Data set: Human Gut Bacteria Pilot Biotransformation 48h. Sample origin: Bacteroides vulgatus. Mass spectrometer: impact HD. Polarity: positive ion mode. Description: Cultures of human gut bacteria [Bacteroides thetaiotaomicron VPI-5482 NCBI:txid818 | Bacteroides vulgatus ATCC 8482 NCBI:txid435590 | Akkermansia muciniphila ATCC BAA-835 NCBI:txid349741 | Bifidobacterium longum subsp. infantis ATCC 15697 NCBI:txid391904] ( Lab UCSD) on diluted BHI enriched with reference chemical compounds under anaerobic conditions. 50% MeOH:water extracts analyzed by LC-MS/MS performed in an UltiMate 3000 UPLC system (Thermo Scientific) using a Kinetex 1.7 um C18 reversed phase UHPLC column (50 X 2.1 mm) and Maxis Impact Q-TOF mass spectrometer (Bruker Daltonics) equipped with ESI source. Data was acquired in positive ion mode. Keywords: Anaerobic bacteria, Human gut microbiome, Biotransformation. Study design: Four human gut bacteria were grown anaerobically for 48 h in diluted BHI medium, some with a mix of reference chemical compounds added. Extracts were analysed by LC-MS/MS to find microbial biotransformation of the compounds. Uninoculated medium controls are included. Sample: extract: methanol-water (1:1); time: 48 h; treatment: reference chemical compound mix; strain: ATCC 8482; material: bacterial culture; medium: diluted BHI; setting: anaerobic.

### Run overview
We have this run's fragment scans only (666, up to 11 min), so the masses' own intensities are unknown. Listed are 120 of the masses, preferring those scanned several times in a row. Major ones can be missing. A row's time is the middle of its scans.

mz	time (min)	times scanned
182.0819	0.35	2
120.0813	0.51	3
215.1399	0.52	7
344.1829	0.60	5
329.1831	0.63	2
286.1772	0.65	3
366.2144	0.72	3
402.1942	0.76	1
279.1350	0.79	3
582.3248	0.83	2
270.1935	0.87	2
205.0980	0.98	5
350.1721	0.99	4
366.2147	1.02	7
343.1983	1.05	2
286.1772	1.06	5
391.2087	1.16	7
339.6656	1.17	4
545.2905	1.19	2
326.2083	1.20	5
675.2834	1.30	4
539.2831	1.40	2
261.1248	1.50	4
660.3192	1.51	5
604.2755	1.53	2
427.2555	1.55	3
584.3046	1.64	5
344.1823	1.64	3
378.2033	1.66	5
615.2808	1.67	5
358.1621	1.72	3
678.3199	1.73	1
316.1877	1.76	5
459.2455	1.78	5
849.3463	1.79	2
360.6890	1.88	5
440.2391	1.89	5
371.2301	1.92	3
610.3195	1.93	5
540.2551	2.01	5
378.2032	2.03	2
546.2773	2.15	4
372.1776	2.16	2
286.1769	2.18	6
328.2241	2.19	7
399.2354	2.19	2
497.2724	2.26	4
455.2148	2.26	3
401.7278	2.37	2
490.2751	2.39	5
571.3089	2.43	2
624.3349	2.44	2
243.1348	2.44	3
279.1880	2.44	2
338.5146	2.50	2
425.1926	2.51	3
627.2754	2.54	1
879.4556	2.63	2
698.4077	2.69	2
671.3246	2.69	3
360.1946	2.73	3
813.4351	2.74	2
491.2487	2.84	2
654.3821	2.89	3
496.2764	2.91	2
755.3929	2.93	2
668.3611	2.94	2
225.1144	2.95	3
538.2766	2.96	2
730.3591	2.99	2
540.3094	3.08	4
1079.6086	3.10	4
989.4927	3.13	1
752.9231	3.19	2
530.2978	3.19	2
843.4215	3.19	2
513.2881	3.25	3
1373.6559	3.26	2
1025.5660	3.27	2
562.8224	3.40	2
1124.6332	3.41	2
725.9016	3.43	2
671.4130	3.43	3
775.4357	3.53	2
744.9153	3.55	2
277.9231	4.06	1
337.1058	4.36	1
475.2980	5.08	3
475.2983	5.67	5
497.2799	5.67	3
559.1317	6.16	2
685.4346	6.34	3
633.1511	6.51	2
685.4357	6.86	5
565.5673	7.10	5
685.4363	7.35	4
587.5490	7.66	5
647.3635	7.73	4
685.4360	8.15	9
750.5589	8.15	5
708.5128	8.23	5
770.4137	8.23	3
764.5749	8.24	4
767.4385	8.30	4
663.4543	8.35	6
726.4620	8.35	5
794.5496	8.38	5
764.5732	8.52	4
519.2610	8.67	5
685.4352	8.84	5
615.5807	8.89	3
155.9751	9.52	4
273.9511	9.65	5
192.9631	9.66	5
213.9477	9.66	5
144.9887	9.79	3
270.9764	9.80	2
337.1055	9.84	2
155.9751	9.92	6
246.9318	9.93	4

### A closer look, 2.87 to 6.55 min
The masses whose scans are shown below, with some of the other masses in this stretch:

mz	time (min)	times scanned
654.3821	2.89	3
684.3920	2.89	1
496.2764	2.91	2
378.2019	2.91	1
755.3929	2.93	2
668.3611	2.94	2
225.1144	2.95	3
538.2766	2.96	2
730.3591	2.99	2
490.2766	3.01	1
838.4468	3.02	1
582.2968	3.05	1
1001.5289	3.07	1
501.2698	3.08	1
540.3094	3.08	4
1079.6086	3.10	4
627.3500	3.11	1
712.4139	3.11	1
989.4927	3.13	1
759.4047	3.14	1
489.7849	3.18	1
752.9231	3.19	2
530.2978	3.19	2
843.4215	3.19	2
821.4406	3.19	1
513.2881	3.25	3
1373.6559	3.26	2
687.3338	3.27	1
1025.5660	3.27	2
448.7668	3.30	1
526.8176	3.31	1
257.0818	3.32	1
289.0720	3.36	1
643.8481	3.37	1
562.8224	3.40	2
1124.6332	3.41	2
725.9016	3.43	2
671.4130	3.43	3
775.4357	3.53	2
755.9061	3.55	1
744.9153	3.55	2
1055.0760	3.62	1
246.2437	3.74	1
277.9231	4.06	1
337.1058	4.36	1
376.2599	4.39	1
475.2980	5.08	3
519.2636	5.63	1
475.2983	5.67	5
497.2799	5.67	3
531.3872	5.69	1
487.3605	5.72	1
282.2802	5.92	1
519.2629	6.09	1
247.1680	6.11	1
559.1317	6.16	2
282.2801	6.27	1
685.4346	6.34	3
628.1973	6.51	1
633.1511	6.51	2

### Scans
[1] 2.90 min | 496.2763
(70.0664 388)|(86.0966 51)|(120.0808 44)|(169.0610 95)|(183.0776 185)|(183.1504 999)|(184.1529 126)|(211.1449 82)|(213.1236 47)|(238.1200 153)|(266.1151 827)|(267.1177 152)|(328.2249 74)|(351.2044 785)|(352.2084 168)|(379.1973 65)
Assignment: C23H38N5O7+; most likely C23H37N5O7 as [M+H]+. No structure assigned.
Chance of each structure for C23H37N5O7 [M+H]+: CCC(C)C(NC(=O)C1CCCN1C(=O)CNC(=O)C1CCC(=O)N1)C(=O)NC(C(=O)O)C(C)C (in silico) 9%; CC(C)CC(NC(=O)C1CCCN1C(=O)CNC(=O)C1CCC(=O)N1)C(=O)NC(C(=O)O)C(C)C (in silico) 3%; other 88%
Peak assignments: 70.0664 C4H8N+; 86.0966 C5H12N+; 120.0808 C8H10N+; 169.0610 C7H9N2O3+; 183.0776 C8H11N2O3+; 183.1504 C10H19N2O+; 211.1449 C11H19N2O2+; 238.1200 C11H16N3O3+; 266.1151 C12H16N3O4+; 328.2249 C16H30N3O4+; 351.2044 C17H27N4O4+

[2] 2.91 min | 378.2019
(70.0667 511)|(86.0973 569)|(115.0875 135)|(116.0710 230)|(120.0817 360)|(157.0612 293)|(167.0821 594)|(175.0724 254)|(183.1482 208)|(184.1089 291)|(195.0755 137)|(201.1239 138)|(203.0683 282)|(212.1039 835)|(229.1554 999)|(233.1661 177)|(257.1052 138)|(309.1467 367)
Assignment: Probably not a sample metabolite as such: magnesium adduct ion, MgC18H30N2O5+.

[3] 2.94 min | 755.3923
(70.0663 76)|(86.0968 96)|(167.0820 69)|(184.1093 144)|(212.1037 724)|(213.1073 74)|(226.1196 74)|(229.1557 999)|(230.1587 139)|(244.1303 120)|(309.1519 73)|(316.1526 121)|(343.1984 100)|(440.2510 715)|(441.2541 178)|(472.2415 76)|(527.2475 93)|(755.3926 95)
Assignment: By mass alone: 167.0820 C8H11N2O2+, 86.0968 C5H12N+. Ranked ion formulas (unconfirmed): C36H59N4O11S+, score 0.27. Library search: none.

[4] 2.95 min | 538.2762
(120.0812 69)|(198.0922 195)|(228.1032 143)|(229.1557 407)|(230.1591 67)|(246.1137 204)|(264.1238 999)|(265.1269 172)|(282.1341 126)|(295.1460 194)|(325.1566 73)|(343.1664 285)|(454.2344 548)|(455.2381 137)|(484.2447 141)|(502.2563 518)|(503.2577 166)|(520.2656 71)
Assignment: Tentative composition C26H40N3O9+.
Chance of each structure for C26H39N3O9 [M+H]+: CC(C)CC(NC(=O)C1CCCN1C(=O)C(Cc1ccccc1)NCC(=O)C(O)C(O)C(O)CO)C(=O)O (in silico) 6%; CCC(C)C(NC(=O)C1CCCN1C(=O)C(Cc1ccccc1)NCC(=O)C(O)C(O)C(O)CO)C(=O)O (in silico) 6%; other 88%
Peak assignments: 120.0812 C8H10N+; 198.0922 C13H12NO+; 228.1032 C14H14NO2+; 229.1557 C11H21N2O3+; 246.1137 C14H16NO3+; 264.1238 C14H18NO4+; 295.1460 C18H19N2O2+; 343.1664 C19H23N2O4+; 454.2344 C22H34N2O8+•; 484.2447 C23H36N2O9+•; 502.2563 C26H36N3O7+ loss of 2 H2O

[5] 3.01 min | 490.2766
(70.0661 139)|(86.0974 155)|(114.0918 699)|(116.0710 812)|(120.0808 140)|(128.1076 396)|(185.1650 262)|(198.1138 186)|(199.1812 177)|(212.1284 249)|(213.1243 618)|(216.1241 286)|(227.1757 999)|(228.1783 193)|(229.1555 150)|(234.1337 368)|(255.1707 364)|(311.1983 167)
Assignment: Tentative composition C25H37N4O6+. The selected precursor is its M+1 isotope peak.

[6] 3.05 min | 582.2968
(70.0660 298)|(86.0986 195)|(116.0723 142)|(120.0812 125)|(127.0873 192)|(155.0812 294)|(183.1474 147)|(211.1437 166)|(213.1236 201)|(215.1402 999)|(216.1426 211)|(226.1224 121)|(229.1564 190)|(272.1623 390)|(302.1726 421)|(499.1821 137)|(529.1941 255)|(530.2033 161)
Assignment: By mass alone: 127.0873 C6H11N2O+, 120.0812 C8H10N+, 70.0660 C4H8N+. Formula: undetermined. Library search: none.

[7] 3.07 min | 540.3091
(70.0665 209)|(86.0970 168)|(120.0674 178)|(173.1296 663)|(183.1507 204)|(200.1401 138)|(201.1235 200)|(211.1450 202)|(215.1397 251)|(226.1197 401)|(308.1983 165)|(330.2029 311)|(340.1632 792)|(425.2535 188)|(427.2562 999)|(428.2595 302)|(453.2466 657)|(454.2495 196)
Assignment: By mass alone: 173.1296 C8H17N2O2+, 86.0970 C5H12N+. Formula: undetermined. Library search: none.

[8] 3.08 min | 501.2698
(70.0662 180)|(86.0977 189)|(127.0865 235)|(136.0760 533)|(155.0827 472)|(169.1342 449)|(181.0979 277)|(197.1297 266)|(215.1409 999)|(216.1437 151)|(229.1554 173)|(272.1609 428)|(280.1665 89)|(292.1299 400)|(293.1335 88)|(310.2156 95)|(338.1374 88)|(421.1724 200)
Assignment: C21H37N6O8+; most likely C21H36N6O8 as [M+H]+. No structure assigned. A better scan would help confirm this.
Peak assignments: 70.0662 C4H8N+; 86.0977 C5H12N+; 127.0865 C6H11N2O+; 136.0760 C8H10NO+; 155.0827 C7H11N2O2+; 169.1342 C9H17N2O+; 181.0979 C9H13N2O2+; 197.1297 C10H17N2O2+; 215.1409 C10H19N2O3+; 229.1554 C11H21N2O3+; 272.1609 C10H20N6O3+•; 280.1665 C14H22N3O3+; 338.1374 C15H20N3O6+

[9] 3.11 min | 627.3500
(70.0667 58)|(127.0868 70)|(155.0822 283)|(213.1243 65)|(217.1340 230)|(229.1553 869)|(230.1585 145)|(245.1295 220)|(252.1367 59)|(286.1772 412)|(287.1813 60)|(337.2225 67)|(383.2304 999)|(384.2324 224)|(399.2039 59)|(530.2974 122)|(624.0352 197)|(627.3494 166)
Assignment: Likely Isoleucine, L-prolyl-phenylalanyl-prolylglycyl-prolyl-, CCC(C)C(NC(=O)C1CCCN1C(=O)CNC(=O)C1CCCN1C(=O)C(Cc1ccccc1)NC(=O)C1CCCN1)C(=O)O or a close isomer (C32H46N6O7, [M+H]+).
Peak assignments: 127.0868 C6H11N2O+; 155.0822 C7H11N2O2+; 213.1243 C10H17N2O3+; 217.1340 C13H17N2O+; 229.1553 C11H21N2O3+; 245.1295 C14H17N2O2+; 286.1772 C13H24N3O4+; 383.2304 C18H31N4O5+; 399.2039 C21H27N4O4+; 627.3494 precursor

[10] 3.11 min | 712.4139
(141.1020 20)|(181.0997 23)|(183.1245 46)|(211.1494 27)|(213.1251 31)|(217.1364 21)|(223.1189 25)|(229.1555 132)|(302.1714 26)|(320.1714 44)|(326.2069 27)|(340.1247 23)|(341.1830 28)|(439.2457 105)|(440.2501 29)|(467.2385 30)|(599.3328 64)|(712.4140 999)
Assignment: Formula: undetermined. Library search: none.

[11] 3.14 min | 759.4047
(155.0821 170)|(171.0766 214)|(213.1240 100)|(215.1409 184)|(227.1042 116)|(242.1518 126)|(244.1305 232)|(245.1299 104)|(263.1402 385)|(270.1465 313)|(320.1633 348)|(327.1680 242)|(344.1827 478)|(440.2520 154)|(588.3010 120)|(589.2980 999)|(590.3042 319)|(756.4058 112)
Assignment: C36H55N8O10+; most likely C36H54N8O10 as [M+H]+. No structure assigned.
Peak assignments: 155.0821 C7H11N2O2+; 171.0766 C7H11N2O3+; 213.1240 C10H17N2O3+; 215.1409 C10H19N2O3+; 227.1042 C10H15N2O4+; 242.1518 C11H20N3O3+; 244.1305 C10H18N3O4+; 245.1299 C14H17N2O2+; 263.1402 C14H19N2O3+; 270.1465 C12H20N3O4+; 327.1680 C14H23N4O5+; 344.1827 C15H26N3O6+; 588.3010 C24H42N7O10+; 589.2980 C23H41N8O10+

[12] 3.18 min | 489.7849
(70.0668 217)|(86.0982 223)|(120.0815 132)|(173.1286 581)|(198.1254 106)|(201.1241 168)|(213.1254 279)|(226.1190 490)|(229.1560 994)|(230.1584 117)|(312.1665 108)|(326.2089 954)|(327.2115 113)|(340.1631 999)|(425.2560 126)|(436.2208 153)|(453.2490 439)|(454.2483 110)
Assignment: By mass alone: 120.0815 C8H10N+. Formula: undetermined. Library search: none.

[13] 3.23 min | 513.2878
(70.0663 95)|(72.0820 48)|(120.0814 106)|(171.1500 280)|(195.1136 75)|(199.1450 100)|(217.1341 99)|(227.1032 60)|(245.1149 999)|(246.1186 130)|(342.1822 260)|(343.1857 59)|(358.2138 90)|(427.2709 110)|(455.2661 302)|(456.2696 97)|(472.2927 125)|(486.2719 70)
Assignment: By mass alone: 171.1500 C9H19N2O+, 120.0814 C8H10N+. Formula: undetermined. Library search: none.

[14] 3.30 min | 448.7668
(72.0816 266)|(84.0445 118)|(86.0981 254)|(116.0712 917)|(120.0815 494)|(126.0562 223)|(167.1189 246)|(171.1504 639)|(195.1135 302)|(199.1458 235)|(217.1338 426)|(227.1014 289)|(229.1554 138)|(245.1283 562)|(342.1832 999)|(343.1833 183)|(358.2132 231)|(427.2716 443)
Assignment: By mass alone: 171.1504 C9H19N2O+, 167.1189 C9H15N2O+, 120.0815 C8H10N+, 116.0712 C5H10NO2+, 84.0445 C4H6NO+, 72.0816 C4H10N+. Formula: undetermined. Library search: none.

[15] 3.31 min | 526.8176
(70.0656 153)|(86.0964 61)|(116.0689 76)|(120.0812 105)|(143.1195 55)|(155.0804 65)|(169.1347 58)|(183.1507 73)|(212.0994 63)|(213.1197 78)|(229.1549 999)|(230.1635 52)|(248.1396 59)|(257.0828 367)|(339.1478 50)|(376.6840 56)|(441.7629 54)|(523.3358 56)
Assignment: By mass alone: 169.1347 C9H17N2O+, 120.0812 C8H10N+, 70.0656 C4H8N+. Formula: undetermined. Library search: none.

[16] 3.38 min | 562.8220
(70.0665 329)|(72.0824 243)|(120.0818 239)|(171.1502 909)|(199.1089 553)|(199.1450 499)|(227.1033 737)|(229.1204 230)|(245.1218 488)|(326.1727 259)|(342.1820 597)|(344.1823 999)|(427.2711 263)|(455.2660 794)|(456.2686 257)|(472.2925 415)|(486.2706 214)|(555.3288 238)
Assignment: By mass alone: 171.1502 C9H19N2O+, 120.0818 C8H10N+. Formula: undetermined. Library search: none.

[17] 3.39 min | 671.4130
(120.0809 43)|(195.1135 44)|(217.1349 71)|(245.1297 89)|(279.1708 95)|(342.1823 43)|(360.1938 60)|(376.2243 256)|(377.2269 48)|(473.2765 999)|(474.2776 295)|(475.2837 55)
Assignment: The ion is C35H55N6O7+.

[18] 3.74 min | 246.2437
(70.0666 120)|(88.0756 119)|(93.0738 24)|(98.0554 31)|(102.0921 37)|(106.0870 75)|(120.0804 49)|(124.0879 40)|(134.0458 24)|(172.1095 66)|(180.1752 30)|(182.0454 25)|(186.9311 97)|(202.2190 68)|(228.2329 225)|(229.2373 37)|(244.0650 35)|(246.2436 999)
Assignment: The ion is C14H32NO2+. A better scan would help confirm this.

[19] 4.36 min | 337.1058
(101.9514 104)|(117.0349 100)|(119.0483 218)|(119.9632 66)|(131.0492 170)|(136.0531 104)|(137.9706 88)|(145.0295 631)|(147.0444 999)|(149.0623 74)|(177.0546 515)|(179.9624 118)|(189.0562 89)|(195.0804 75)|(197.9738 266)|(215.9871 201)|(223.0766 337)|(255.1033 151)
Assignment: Formula: undetermined. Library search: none.

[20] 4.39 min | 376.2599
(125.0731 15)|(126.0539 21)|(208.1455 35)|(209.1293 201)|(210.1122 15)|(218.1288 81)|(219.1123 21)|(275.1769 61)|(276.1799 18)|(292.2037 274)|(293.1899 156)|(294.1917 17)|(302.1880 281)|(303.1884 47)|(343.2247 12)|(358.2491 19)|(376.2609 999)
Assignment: [M+H]+ of C21H33N3O3, probably CC(C)(C)C(=O)Nc1cc(NC(=O)C(C)(C)C)cc(NC(=O)C(C)(C)C)c1.
Chance of each structure for C21H33N3O3 [M+H]+: CC(C)(C)C(=O)Nc1cc(NC(=O)C(C)(C)C)cc(NC(=O)C(C)(C)C)c1 70%; other 30%
Peak assignments: 208.1455 C11H18N3O+; 209.1293 C11H17N2O2+; 275.1769 C16H23N2O2+; 292.2037 C16H26N3O2+ loss of C5H8O; 293.1899 C19H23N3+•; 302.1880 C17H24N3O2+ loss of C4H10O; 376.2609 precursor

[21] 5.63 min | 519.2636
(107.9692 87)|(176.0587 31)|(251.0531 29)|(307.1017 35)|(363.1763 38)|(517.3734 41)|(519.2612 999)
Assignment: C24H40N4NaO5S+; most likely C24H40N4O5S as [M+Na]+. No structure assigned. This ion alone may not settle the call.
Peak assignments: 176.0587 C9H8N2O2+•; 251.0531 C16H11OS+; 307.1017 C16H19O4S+; 363.1763 C19H27N2O3S+; 519.2612 precursor

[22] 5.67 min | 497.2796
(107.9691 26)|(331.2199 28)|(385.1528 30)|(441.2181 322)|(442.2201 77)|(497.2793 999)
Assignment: Appears at about the same time as scan 21, and the two masses fit one molecule, C24H40N4O5S, as [M+Na]+ there and [M+H]+ here. Tentatively Cc1c(C)c(S(=O)(=O)NC(N)=NCCCC(N)C(=O)OC(C)(C)C)c(C)c2c1OC(C)(C)CC2 (C24H40N4O5S, [M+H]+). A better scan would help confirm this.
Chance of each structure for C24H40N4O5S [M+H]+: Cc1c(C)c(S(=O)(=O)NC(N)=NCCCC(N)C(=O)OC(C)(C)C)c(C)c2c1OC(C)(C)CC2 55%; other 45%
Peak assignments: 441.2181 C20H33N4O5S+ loss of C4H8; 497.2793 precursor

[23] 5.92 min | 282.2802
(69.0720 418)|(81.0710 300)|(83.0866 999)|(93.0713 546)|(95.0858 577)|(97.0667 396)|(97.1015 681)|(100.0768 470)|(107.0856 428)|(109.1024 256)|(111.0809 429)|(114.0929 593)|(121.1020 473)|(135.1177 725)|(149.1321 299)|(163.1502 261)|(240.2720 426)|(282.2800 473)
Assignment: A weak lead: FA 18:1 amide, C18H35NO, [M+H]+.
Peak assignments: 81.0710 C6H9+; 83.0866 C6H11+; 93.0713 C7H9+; 95.0858 C7H11+; 97.1015 C7H13+; 100.0768 C5H10NO+; 107.0856 C8H11+; 109.1024 C8H13+; 111.0809 C7H11O+; 114.0929 C6H12NO+; 121.1020 C9H13+; 135.1177 C10H15+; 282.2800 precursor

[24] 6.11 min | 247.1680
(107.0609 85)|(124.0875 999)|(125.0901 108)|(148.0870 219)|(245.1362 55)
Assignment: Tentative composition C12H19N6+.
Peak assignments: 107.0609 C6H7N2+; 124.0875 C6H10N3+; 148.0870 C8H10N3+ loss of C4H9N3

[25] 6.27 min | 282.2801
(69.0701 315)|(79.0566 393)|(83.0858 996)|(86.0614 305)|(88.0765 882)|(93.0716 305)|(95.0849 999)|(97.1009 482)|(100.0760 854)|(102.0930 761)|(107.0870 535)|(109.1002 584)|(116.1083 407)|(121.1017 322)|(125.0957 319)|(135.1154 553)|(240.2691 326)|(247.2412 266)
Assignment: C18H36NO+; most likely C18H35NO as [M+H]+. No structure assigned.
Peak assignments: 69.0701 C5H9+; 83.0858 C6H11+; 86.0614 C4H8NO+; 88.0765 C4H10NO+; 97.1009 C7H13+; 100.0760 C5H10NO+; 107.0870 C8H11+; 116.1083 C6H14NO+; 121.1017 C9H13+; 240.2691 C16H34N+ loss of C2H2O

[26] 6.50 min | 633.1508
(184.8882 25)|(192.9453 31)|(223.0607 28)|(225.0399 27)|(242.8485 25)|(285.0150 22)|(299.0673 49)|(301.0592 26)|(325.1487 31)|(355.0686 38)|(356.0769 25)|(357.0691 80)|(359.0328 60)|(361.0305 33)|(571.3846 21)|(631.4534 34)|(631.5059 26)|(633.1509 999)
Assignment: Likely siloxane background ion. A better scan would help confirm this.

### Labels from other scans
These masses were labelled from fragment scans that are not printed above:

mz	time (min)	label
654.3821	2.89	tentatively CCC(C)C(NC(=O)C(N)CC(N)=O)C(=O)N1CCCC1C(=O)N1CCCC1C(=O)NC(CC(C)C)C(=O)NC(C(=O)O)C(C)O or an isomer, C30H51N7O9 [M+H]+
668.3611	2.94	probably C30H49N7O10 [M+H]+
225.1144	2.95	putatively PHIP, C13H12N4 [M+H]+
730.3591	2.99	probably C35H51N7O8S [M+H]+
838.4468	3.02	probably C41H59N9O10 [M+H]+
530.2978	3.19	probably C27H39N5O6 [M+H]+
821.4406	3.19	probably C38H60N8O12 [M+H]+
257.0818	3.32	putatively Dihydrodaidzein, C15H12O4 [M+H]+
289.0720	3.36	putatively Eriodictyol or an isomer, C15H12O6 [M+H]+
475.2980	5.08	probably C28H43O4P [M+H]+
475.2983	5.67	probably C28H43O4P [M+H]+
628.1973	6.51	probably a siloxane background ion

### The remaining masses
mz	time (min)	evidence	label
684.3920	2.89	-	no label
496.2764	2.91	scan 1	probably C23H37N5O7 [M+H]+
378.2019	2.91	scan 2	probably a magnesium adduct ion
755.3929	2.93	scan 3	no label
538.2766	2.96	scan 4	tentatively C26H40N3O9+
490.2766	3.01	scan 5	perhaps an isotope peak of C25H37N4O6+
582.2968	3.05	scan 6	no label
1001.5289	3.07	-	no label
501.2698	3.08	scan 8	probably C21H36N6O8 [M+H]+
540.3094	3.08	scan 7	no label
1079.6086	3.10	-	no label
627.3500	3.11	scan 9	likely Isoleucine, L-prolyl-phenylalanyl-prolylglycyl-prolyl- or an isomer, C32H46N6O7 [M+H]+
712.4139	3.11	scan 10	no label
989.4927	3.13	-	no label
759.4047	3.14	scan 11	probably C36H54N8O10 [M+H]+
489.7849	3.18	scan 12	no label
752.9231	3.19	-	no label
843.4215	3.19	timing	probably [M+Na]+ of the molecule that gives 821.4406 (C38H60N8O12)
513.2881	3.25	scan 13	no label
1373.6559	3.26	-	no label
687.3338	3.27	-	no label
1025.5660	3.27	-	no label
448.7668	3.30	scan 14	no label
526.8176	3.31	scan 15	no label
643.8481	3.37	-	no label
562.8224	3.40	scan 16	no label
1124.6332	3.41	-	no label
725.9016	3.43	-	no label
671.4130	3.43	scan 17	probably C35H55N6O7+
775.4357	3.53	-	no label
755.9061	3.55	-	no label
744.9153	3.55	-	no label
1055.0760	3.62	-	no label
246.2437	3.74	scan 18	probably C14H32NO2+
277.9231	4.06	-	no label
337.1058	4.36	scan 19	no label
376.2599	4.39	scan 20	likely CC(C)(C)C(=O)Nc1cc(NC(=O)C(C)(C)C)cc(NC(=O)C(C)(C)C)c1, C21H33N3O3 [M+H]+, usually a lab contaminant
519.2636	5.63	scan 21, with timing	probably [M+Na]+ of the molecule that gives 497.2799 (C24H40N4O5S)
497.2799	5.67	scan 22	tentatively Cc1c(C)c(S(=O)(=O)NC(N)=NCCCC(N)C(=O)OC(C)(C)C)c(C)c2c1OC(C)(C)CC2, C24H40N4O5S [M+H]+
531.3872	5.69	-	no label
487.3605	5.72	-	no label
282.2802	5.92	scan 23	tentatively FA 18:1 amide, C18H35NO [M+H]+, usually a lab contaminant
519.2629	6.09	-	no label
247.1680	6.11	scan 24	tentatively C12H19N6+
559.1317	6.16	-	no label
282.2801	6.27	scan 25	probably C18H35NO [M+H]+
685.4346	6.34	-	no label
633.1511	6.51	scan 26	probably a siloxane background ion

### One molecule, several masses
- At 3.19 min, 2 masses probably come from one molecule, C38H60N8O12: 821.4406 [M+H]+ and 843.4215 [M+Na]+.
- At 5.67 min, 2 masses probably come from one molecule, tentatively Cc1c(C)c(S(=O)(=O)NC(N)=NCCCC(N)C(=O)OC(C)(C)C)c(C)c2c1OC(C)(C)CC2 (C24H40N4O5S): 497.2799 [M+H]+ and 519.2636 [M+Na]+.